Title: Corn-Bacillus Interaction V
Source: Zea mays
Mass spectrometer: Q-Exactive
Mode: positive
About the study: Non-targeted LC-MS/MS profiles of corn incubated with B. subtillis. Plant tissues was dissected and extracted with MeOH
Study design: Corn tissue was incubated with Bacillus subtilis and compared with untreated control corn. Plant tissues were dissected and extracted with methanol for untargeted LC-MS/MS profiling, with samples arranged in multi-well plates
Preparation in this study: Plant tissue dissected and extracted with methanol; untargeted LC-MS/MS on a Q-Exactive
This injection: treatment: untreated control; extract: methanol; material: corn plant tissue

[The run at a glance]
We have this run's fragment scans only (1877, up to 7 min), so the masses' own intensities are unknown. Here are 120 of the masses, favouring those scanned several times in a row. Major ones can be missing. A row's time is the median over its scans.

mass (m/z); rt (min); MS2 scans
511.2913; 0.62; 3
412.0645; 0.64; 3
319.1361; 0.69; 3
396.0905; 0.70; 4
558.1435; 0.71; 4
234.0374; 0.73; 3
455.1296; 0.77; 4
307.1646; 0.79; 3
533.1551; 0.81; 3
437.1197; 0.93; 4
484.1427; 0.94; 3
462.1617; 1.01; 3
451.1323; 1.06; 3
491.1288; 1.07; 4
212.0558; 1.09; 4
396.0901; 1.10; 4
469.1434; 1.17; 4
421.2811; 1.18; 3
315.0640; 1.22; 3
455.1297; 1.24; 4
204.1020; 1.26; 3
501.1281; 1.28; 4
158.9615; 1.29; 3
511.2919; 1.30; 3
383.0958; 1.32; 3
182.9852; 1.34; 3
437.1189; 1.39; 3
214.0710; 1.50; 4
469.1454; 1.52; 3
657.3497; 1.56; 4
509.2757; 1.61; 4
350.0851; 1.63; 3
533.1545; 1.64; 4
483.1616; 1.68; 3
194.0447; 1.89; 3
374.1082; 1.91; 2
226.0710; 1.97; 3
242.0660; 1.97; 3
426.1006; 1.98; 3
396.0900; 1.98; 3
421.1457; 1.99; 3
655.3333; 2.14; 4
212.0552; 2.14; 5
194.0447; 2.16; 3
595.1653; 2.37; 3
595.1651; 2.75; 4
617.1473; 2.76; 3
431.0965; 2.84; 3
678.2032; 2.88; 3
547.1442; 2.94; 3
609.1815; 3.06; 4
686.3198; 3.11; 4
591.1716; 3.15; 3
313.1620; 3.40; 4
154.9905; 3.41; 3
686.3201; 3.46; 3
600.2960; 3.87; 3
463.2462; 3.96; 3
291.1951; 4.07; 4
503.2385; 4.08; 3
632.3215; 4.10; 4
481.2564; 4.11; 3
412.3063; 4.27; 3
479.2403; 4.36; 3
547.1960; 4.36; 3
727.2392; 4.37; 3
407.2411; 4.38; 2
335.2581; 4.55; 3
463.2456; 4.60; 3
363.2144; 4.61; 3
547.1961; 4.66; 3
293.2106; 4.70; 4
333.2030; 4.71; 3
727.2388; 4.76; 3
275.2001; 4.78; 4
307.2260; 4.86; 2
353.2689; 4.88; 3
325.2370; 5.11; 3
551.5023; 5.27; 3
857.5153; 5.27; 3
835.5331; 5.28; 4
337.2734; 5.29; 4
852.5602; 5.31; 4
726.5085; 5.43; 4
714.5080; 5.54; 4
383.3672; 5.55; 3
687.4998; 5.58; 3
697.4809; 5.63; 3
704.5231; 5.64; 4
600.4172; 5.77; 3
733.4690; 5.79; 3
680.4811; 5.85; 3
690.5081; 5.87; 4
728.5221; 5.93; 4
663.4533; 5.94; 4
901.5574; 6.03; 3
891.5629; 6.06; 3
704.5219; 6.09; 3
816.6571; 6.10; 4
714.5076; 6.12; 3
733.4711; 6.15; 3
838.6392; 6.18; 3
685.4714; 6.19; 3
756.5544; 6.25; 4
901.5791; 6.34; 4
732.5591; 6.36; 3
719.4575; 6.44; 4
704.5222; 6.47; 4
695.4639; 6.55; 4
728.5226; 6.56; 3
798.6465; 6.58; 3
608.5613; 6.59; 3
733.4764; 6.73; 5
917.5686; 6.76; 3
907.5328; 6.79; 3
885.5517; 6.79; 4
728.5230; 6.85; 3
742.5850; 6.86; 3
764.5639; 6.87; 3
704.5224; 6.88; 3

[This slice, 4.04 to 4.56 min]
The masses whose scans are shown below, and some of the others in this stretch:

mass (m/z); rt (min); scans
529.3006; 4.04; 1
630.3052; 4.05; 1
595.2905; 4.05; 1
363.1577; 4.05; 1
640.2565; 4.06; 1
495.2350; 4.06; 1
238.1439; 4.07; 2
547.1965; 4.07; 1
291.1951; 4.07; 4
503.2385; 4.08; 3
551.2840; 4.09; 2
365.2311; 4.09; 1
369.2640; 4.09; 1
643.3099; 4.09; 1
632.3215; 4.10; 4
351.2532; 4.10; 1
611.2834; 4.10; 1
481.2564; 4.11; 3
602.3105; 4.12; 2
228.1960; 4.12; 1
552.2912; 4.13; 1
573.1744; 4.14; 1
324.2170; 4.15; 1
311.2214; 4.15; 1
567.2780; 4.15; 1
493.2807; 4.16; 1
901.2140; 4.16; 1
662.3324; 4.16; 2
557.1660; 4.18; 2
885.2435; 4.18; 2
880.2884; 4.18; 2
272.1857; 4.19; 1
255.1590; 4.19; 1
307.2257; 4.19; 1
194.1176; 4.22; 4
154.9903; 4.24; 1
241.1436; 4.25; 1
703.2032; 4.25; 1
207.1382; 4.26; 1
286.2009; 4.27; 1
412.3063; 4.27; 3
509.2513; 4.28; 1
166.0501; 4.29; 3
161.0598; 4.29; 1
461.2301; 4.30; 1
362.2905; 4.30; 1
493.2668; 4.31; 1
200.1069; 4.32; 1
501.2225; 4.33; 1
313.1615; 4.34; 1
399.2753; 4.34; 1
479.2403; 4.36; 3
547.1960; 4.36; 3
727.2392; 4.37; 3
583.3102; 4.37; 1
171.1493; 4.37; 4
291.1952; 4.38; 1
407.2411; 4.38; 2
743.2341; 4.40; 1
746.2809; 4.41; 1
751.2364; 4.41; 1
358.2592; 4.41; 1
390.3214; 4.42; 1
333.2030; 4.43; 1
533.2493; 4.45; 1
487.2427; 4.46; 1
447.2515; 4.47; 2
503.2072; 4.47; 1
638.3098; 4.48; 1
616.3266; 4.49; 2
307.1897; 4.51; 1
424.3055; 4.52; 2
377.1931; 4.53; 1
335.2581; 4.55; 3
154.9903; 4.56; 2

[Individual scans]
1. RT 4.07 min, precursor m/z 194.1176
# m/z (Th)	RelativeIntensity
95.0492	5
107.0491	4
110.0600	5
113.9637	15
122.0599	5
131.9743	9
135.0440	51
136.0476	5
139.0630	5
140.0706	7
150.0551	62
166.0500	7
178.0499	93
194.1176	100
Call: Best ion formula, uncertain: C11H16NO2+. Possibly formed in the source. (p = 0.79).
Peaks:
194.1176 = C11H16NO2+ (precursor)
150.0551 = C8H8NO2+
140.0706 = C7H10NO2+
135.0440 = C8H7O2+
122.0599 = C7H8NO+
110.0600 = C6H8NO+
107.0491 = C7H7O+
95.0492 = C6H7O+

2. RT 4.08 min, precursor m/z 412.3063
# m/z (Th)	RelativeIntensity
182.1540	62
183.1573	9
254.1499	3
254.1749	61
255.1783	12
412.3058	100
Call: Candidate ion formulas, none certain: C23H42NO5+, score 0.67. Under C23H42NO5+: assigned ions: 254.1749 C14H24NO3+, 182.1540 C11H20NO+. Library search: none.

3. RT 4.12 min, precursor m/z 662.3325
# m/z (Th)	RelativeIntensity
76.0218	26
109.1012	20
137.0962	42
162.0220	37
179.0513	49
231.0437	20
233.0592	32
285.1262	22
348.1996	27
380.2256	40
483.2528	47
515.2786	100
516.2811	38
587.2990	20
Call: Best ion formula, uncertain: C30H52N3O11S+. (p = 0.77).
Peaks:
587.2990 = C28H47N2O9S+
515.2786 = C25H43N2O7S+
380.2256 = C21H34NO3S+
348.1996 = C20H30NO2S+
179.0513 = C8H9N3S+•
162.0220 = C5H8NO3S+
137.0962 = C9H13O+
109.1012 = C8H13+
76.0218 = C2H6NS+

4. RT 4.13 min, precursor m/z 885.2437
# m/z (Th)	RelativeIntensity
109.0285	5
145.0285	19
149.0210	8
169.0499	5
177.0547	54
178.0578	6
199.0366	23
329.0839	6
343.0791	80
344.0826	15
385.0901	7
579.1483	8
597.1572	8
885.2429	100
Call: [M+Na]+ of C40H46O21; a weak lead is COc1cc(C=CC(=O)OCC2OC(COC(C)=O)(OC3OC(COC(C)=O)C(O)C(OC(C)=O)C3OC(C)=O)C(OC(=O)C=Cc3ccc(O)c(OC)c3)C2O)ccc1O or something close to it. (p = 0.53). Likely class: Carboxylic acids and derivatives.
Peaks:
885.2429 = C40H46NaO21+ (precursor)
343.0791 = C16H16NaO7+
329.0839 = C12H18NaO9+
199.0366 = C10H8NaO3+
177.0547 = C10H9O3+
169.0499 = C8H9O4+
149.0210 = C6H6NaO3+
145.0285 = C9H5O2+
109.0285 = C6H5O2+

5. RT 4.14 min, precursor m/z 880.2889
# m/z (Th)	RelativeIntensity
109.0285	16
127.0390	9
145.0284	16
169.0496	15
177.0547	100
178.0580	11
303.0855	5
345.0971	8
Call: Comes out with scan 4, and together they fit one molecule, C40H46O21, as [M+Na]+ there and [M+NH4]+ here. [M+NH4]+ of C40H46O21; a weak lead is COc1cc(C=CC(=O)OCC2OC(COC(C)=O)(OC3OC(COC(C)=O)C(O)C(OC(C)=O)C3OC(C)=O)C(OC(=O)C=Cc3ccc(O)c(OC)c3)C2O)ccc1O or something close to it. (p = 0.53). Likely class: Carboxylic acids and derivatives.
Peaks:
345.0971 = C18H17O7+
303.0855 = C16H15O6+
177.0547 = C10H9O3+
169.0496 = C8H9O4+
145.0284 = C9H5O2+
127.0390 = C6H7O3+
109.0285 = C6H5O2+

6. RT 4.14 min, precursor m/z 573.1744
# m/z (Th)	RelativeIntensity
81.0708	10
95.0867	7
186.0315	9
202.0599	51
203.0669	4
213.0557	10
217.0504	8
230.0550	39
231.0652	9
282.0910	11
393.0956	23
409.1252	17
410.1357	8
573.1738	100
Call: Likely formula C30H30O10 ([M+Na]+, ion C30H30NaO10+). (p = 0.71).
Peaks:
573.1738 = C30H30NaO10+ (precursor)
409.1252 = C21H22NaO7+
231.0652 = C13H11O4+
230.0550 = C11H11NaO4+•
217.0504 = C12H9O4+
213.0557 = C13H9O3+
203.0669 = C10H12NaO3+
202.0599 = C10H11NaO3+•
186.0315 = C11H6O3+•
81.0708 = C6H9+

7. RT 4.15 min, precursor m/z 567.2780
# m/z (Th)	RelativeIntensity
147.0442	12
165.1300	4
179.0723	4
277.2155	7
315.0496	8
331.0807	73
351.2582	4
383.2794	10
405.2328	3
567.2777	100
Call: Composition C27H44NaO11+; not identified further. Another ion of the same compound would help confirm this.

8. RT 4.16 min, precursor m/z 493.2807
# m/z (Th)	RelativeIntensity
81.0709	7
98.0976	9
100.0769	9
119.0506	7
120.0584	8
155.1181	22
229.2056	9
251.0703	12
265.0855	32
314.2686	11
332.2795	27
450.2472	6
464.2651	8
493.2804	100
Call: Composition C28H37N4O4+; not identified further. A better scan would help confirm this.

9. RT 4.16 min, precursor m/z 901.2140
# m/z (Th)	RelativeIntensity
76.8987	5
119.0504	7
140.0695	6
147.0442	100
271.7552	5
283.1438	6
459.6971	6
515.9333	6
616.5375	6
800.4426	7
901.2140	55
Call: Elutes with scan 4, and the two masses fit one molecule, C40H46O21, as [M+Na]+ there and [M+K]+ here. [M+K]+ of C40H46O21; a weak lead is COc1cc(C=CC(=O)OCC2OC(COC(C)=O)(OC3OC(COC(C)=O)C(O)C(OC(C)=O)C3OC(C)=O)C(OC(=O)C=Cc3ccc(O)c(OC)c3)C2O)ccc1O or something close to it. (p = 0.52). Likely class: Carboxylic acids and derivatives. Another ion of the same compound would help confirm this.
Peaks:
901.2140 = C40H46KO21+ (precursor)
147.0442 = C9H7O2+

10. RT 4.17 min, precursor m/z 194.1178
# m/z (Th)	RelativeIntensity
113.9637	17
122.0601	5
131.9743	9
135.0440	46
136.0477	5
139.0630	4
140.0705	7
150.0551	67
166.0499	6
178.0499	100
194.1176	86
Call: Composition C11H16NO2+; not identified further.

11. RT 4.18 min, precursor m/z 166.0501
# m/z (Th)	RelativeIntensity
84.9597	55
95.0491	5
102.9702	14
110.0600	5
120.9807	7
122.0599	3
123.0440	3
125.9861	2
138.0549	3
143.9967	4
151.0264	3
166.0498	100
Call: Likely calcium adduct ion: CaC2H12N3O3+. (p = 0.59)

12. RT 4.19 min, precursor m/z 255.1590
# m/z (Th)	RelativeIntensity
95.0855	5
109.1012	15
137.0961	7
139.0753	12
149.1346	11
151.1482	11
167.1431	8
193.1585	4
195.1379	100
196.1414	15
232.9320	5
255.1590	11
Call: Likely formula C14H22O4 ([M+H]+, ion C14H23O4+). (p = 0.90).
Peaks:
255.1590 = C14H23O4+ (precursor)
195.1379 = C12H19O2+
193.1585 = C13H21O+
167.1431 = C11H19O+
151.1482 = C11H19+
139.0753 = C8H11O2+
137.0961 = C9H13O+
109.1012 = C8H13+
95.0855 = C7H11+

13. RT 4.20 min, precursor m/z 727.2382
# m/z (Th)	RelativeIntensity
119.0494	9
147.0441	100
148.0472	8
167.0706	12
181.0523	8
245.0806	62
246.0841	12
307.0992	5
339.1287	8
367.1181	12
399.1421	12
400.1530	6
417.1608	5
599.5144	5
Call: Likely formula C40H38O13 ([M+H]+, ion C40H39O13+). (p = 0.74).
Chance of each structure for C40H38O13 [M+H]+:
COc1cc(C2OC(c3cc(OC)c(O)c(OC)c3)C(COC(=O)C=Cc3ccc(O)cc3)C2COC(=O)C=Cc2ccc(O)cc2)cc(C=O)c1O (0.10)
something else (0.90)
Peaks:
399.1421 = C22H23O7+
367.1181 = C21H19O6+
339.1287 = C13H23O10+
245.0806 = C14H13O4+
167.0706 = C9H11O3+
147.0441 = C9H7O2+
119.0494 = C8H7O+

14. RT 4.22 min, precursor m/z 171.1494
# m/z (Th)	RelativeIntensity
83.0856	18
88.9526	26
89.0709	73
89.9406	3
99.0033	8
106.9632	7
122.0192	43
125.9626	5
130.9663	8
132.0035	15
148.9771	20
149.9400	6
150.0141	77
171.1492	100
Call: Best ion formula, uncertain: C9H19N2O+. This spectrum alone may not be enough to confirm it.

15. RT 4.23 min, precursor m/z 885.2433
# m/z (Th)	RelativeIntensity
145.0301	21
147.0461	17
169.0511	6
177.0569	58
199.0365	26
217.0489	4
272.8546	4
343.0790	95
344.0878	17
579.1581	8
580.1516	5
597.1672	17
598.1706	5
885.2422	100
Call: Likely COc1cc(C=CC(=O)OCC2OC(COC(C)=O)(OC3OC(COC(C)=O)C(OC(C)=O)C(O)C3OC(C)=O)C(OC(=O)C=Cc3ccc(O)c(OC)c3)C2O)ccc1O or a close isomer (C40H46O21, [M+Na]+). A better scan would help confirm this. (p = 0.71).
Chance of each structure for C40H46O21 [M+Na]+:
COc1cc(C=CC(=O)OCC2OC(COC(C)=O)(OC3OC(COC(C)=O)C(OC(C)=O)C(O)C3OC(C)=O)C(OC(=O)C=Cc3ccc(O)c(OC)c3)C2O)ccc1O (0.10)
COc1cc(C=CC(=O)OCC2OC(COC(C)=O)(OC3OC(COC(C)=O)C(OC(C)=O)C(OC(C)=O)C3O)C(OC(=O)C=Cc3ccc(O)c(OC)c3)C2O)ccc1O (0.07)
COc1cc(C=CC(=O)OCC2OC(COC(C)=O)(OC3OC(COC(C)=O)C(O)C(OC(C)=O)C3OC(C)=O)C(OC(=O)C=Cc3ccc(O)c(OC)c3)C2O)ccc1O (0.06)
something else (0.77)
Peaks:
885.2422 = C40H46NaO21+ (precursor)
597.1672 = C23H33O18+
579.1581 = C23H31O17+
343.0790 = C16H16NaO7+
217.0489 = C12H9O4+
199.0365 = C10H8NaO3+

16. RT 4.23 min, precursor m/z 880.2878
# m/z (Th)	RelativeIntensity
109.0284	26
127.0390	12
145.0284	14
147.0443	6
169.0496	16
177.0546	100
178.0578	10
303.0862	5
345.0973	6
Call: Elutes with scan 15, and the two masses fit one molecule, C40H46O21, as [M+Na]+ there and [M+NH4]+ here. Going by this scan only: [M+NH4]+ of C40H46O21; a weak lead is COc1cc(C=CC(=O)OCC2OC(COC(C)=O)(OC3OC(COC(C)=O)C(O)C(OC(C)=O)C3OC(C)=O)C(OC(=O)C=Cc3ccc(O)c(OC)c3)C2O)ccc1O or something close to it. (p = 0.53). Likely class: Carboxylic acids and derivatives.
Peaks:
345.0973 = C18H17O7+
303.0862 = C16H15O6+
177.0546 = C10H9O3+
169.0496 = C8H9O4+
147.0443 = C9H7O2+
145.0284 = C9H5O2+
127.0390 = C6H7O3+
109.0284 = C6H5O2+

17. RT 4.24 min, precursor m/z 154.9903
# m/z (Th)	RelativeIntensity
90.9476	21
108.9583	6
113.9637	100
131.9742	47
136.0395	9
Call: Reads as inorganic or metal-containing ion. (p = 0.80)

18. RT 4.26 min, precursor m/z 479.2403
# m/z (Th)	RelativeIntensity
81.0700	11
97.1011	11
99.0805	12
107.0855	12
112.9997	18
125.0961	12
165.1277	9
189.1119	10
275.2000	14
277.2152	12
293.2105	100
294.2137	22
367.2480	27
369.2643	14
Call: Candidate ion formulas, none certain: C22H40O9P+, score 0.76. The first would be C22H39O9P as [M+H]+. Under C22H40O9P+: fragments: 369.2643 C21H37O5+, 367.2480 C21H35O5+, 293.2105 C18H29O3+, 277.2152 C18H29O2+, 275.2000 C18H27O2+, 189.1119 C9H17O4+, 165.1277 C11H17O+, 125.0961 C8H13O+, 112.9997 CH6O4P+, 107.0855 C8H11+, 99.0805 C6H11O+, 97.1011 C7H13+, 81.0700 C6H9+. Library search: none.

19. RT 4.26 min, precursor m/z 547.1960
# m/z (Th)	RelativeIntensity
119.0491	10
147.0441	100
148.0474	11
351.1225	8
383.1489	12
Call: Likely formula C31H30O9 ([M+H]+, ion C31H31O9+). (p = 0.74).
Peaks:
383.1489 = C22H23O6+
351.1225 = C21H19O5+
147.0441 = C9H7O2+
119.0491 = C8H7O+

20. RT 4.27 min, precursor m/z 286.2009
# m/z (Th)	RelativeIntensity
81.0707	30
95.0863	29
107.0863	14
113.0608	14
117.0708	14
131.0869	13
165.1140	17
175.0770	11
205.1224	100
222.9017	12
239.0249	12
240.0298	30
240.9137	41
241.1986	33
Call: Composition C15H28NO4+; not identified further. (p = 0.94).
Peaks:
205.1224 = C13H17O2+
165.1140 = C10H15NO+•
117.0708 = C9H9+
107.0863 = C8H11+
95.0863 = C7H11+
81.0707 = C6H9+

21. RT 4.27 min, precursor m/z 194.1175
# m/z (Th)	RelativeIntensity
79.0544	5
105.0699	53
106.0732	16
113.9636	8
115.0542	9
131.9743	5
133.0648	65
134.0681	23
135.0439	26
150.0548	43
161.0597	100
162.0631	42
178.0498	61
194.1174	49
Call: Composition C11H16NO2+; not identified further. Much of the strong signal is not assigned to this ion.

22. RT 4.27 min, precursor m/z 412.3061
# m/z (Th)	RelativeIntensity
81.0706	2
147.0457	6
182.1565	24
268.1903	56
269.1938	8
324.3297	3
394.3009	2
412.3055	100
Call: Best ion formula, uncertain: C23H42NO5+. A better scan would help confirm this. (p = 0.81).
Peaks:
412.3055 = C23H42NO5+ (precursor)
268.1903 = C15H26NO3+
81.0706 = C6H9+

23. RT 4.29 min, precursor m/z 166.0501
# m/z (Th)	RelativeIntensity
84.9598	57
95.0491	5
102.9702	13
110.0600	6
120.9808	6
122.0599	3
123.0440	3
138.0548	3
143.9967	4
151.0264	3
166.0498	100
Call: Likely calcium adduct ion: CaC2H12N3O3+. (p = 0.59)

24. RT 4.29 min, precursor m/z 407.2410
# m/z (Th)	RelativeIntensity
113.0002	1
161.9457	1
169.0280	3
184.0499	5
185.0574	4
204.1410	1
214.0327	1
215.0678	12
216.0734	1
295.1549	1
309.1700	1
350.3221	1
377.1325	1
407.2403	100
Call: Best ion formula, uncertain: C21H36NaO6+. A better scan would help confirm this. (p = 0.78).
Peaks:
407.2403 = C21H36NaO6+ (precursor)
309.1700 = C17H25O5+
295.1549 = C16H23O5+

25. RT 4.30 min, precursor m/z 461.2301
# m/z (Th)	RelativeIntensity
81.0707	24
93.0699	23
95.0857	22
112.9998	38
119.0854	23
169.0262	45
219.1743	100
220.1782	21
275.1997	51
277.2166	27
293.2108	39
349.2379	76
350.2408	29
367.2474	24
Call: By mass alone: 119.0854 C9H11+, 95.0857 C7H11+, 93.0699 C7H9+, 81.0707 C6H9+. Formula: undetermined. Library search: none.

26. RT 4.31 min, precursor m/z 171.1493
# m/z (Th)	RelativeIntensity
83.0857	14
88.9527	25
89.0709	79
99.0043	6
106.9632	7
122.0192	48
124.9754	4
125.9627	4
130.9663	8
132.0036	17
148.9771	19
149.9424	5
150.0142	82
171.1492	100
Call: Best ion formula, uncertain: C9H19N2O+. This spectrum alone may not be enough to confirm it.

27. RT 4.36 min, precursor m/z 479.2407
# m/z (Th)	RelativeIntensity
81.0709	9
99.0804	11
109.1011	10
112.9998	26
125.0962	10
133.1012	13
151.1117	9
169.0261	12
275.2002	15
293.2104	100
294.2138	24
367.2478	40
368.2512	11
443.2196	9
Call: By mass alone: 151.1117 C10H15O+, 133.1012 C10H13+, 125.0962 C8H13O+, 109.1011 C8H13+, 99.0804 C6H11O+. Formula: undetermined. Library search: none.

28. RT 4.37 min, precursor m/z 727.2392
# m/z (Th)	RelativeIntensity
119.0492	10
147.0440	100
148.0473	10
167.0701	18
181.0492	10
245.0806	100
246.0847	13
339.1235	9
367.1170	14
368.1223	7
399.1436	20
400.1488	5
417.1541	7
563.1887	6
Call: Likely formula C40H38O13 ([M+H]+, ion C40H39O13+). (p = 0.74).
Chance of each structure for C40H38O13 [M+H]+:
COc1cc(C2OC(c3cc(OC)c(O)c(OC)c3)C(COC(=O)C=Cc3ccc(O)cc3)C2COC(=O)C=Cc2ccc(O)cc2)cc(C=O)c1O (0.10)
something else (0.90)
Peaks:
563.1887 = C31H31O10+
417.1541 = C22H25O8+
399.1436 = C22H23O7+
367.1170 = C21H19O6+
339.1235 = C20H19O5+
245.0806 = C14H13O4+
181.0492 = C9H9O4+
167.0701 = C9H11O3+
147.0440 = C9H7O2+
119.0492 = C8H7O+

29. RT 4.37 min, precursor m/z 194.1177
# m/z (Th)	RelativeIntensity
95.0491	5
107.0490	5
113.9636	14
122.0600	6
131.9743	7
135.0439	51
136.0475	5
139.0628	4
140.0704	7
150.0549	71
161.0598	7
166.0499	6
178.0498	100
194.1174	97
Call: Composition C11H16NO2+; not identified further. (p = 0.97).
Peaks:
194.1174 = C11H16NO2+ (precursor)
150.0549 = C8H8NO2+
140.0704 = C7H10NO2+
135.0439 = C8H7O2+
122.0600 = C7H8NO+
107.0490 = C7H7O+
95.0491 = C6H7O+

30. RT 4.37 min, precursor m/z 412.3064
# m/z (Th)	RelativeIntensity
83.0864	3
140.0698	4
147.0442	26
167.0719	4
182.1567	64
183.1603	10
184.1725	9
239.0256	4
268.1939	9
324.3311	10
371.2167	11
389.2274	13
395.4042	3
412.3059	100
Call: Best ion formula, uncertain: C23H42NO5+. A better scan would help confirm this.

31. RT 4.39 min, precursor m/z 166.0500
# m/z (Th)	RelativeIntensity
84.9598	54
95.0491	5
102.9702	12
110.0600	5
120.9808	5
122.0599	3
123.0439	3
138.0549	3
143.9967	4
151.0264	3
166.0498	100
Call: Likely calcium adduct ion: CaC2H12N3O3+. (p = 0.59)

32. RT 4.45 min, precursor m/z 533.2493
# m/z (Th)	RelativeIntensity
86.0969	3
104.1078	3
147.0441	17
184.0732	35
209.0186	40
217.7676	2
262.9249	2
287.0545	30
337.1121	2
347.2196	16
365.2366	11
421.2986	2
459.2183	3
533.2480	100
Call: By mass alone: 104.1078 C5H14NO+, 86.0969 C5H12N+. Formula: undetermined. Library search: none.

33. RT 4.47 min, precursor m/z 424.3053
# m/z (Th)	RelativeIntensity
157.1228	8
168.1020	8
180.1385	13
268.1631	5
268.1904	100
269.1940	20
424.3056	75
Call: Composition C24H42NO5+; not identified further. Another ion of the same compound would help confirm this. (p = 0.95).
Peaks:
424.3056 = C24H42NO5+ (precursor)
268.1904 = C15H26NO3+
180.1385 = C11H18NO+
168.1020 = C9H14NO2+
157.1228 = C9H17O2+

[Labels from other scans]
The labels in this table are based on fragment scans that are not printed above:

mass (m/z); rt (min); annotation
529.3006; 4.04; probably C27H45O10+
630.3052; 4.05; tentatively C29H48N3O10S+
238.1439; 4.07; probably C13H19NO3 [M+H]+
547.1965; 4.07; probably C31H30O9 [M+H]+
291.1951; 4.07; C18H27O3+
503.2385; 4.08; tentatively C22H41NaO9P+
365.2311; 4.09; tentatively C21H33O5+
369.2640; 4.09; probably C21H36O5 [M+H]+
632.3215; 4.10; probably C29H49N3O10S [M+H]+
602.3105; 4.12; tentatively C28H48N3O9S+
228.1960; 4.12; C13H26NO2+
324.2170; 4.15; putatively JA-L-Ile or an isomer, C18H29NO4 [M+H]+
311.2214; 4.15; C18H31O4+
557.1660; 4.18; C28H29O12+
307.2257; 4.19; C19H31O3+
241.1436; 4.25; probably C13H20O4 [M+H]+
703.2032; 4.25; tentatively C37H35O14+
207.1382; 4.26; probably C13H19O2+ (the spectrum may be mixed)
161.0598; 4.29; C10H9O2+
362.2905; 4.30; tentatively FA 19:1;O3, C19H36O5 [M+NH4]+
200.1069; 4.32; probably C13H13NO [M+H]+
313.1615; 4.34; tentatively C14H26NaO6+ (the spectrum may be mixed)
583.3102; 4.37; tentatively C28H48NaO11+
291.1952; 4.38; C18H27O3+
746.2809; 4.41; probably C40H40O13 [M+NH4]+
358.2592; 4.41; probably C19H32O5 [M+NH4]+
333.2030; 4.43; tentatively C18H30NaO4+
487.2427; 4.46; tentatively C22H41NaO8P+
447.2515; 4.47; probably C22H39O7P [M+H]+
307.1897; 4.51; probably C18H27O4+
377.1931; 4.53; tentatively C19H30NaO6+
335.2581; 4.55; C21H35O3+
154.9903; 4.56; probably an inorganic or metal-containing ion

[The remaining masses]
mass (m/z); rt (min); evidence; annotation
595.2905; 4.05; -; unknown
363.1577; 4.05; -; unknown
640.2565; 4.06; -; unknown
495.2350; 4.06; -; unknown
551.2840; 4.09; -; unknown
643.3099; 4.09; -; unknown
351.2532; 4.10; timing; probably [M+H-H2O]+ of the molecule that gives 369.2640 (C21H36O5)
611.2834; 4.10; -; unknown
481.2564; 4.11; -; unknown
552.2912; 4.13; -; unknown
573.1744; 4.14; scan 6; probably C30H30O10 [M+Na]+
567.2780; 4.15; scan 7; probably C27H44NaO11+
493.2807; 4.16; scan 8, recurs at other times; probably C28H37N4O4+ (perhaps background, or a peak's tail)
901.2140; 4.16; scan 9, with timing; tentatively COc1cc(C=CC(=O)OCC2OC(COC(C)=O)(OC3OC(COC(C)=O)C(O)C(OC(C)=O)C3OC(C)=O)C(OC(=O)C=Cc3ccc(O)c(OC)c3)C2O)ccc1O or an isomer, C40H46O21 [M+K]+, though it may just be [M+K]+ of the molecule that gives 885.2435 (C40H46O21)
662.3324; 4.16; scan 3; tentatively C30H52N3O11S+
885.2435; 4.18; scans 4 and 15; likely COc1cc(C=CC(=O)OCC2OC(COC(C)=O)(OC3OC(COC(C)=O)C(OC(C)=O)C(O)C3OC(C)=O)C(OC(=O)C=Cc3ccc(O)c(OC)c3)C2O)ccc1O or an isomer, C40H46O21 [M+Na]+
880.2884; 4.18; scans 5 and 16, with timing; tentatively COc1cc(C=CC(=O)OCC2OC(COC(C)=O)(OC3OC(COC(C)=O)C(O)C(OC(C)=O)C3OC(C)=O)C(OC(=O)C=Cc3ccc(O)c(OC)c3)C2O)ccc1O or an isomer, C40H46O21 [M+NH4]+, though it may just be [M+NH4]+ of the molecule that gives 885.2435 (C40H46O21)
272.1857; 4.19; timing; probably [M+NH4]+ of the molecule that gives 255.1590 (C14H22O4)
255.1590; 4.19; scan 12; probably C14H22O4 [M+H]+
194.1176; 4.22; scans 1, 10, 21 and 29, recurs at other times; tentatively C11H16NO2+ (perhaps background, or a peak's tail)
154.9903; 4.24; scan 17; probably an inorganic or metal-containing ion
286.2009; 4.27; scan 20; C15H28NO4+
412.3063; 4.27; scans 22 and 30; tentatively C23H42NO5+
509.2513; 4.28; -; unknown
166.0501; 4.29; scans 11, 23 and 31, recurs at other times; probably a calcium adduct ion (perhaps background, or a peak's tail)
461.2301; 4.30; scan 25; unknown
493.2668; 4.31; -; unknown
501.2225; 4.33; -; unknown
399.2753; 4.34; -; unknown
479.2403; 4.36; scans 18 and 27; unknown
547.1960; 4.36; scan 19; probably C31H30O9 [M+H]+
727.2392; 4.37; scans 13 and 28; probably C40H38O13 [M+H]+
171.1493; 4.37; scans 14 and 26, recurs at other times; tentatively C9H19N2O+ (perhaps background, or a peak's tail)
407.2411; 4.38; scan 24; tentatively C21H36NaO6+
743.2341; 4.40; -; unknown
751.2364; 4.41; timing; probably [M+Na]+ of the molecule that gives 746.2809 (C40H40O13)
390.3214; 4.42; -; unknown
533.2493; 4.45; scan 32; unknown
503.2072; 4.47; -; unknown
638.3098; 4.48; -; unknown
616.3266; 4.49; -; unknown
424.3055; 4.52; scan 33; probably C24H42NO5+

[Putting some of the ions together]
- At 4.09 min, 2 masses probably come from one molecule, C21H36O5: 369.2640 [M+H]+ and 351.2532 [M+H-H2O]+.
- At 4.19 min, 2 masses probably come from one molecule, C14H22O4: 255.1590 [M+H]+ and 272.1857 [M+NH4]+.
- At 4.41 min, 2 masses probably come from one molecule, C40H40O13: 746.2809 [M+NH4]+ and 751.2364 [M+Na]+.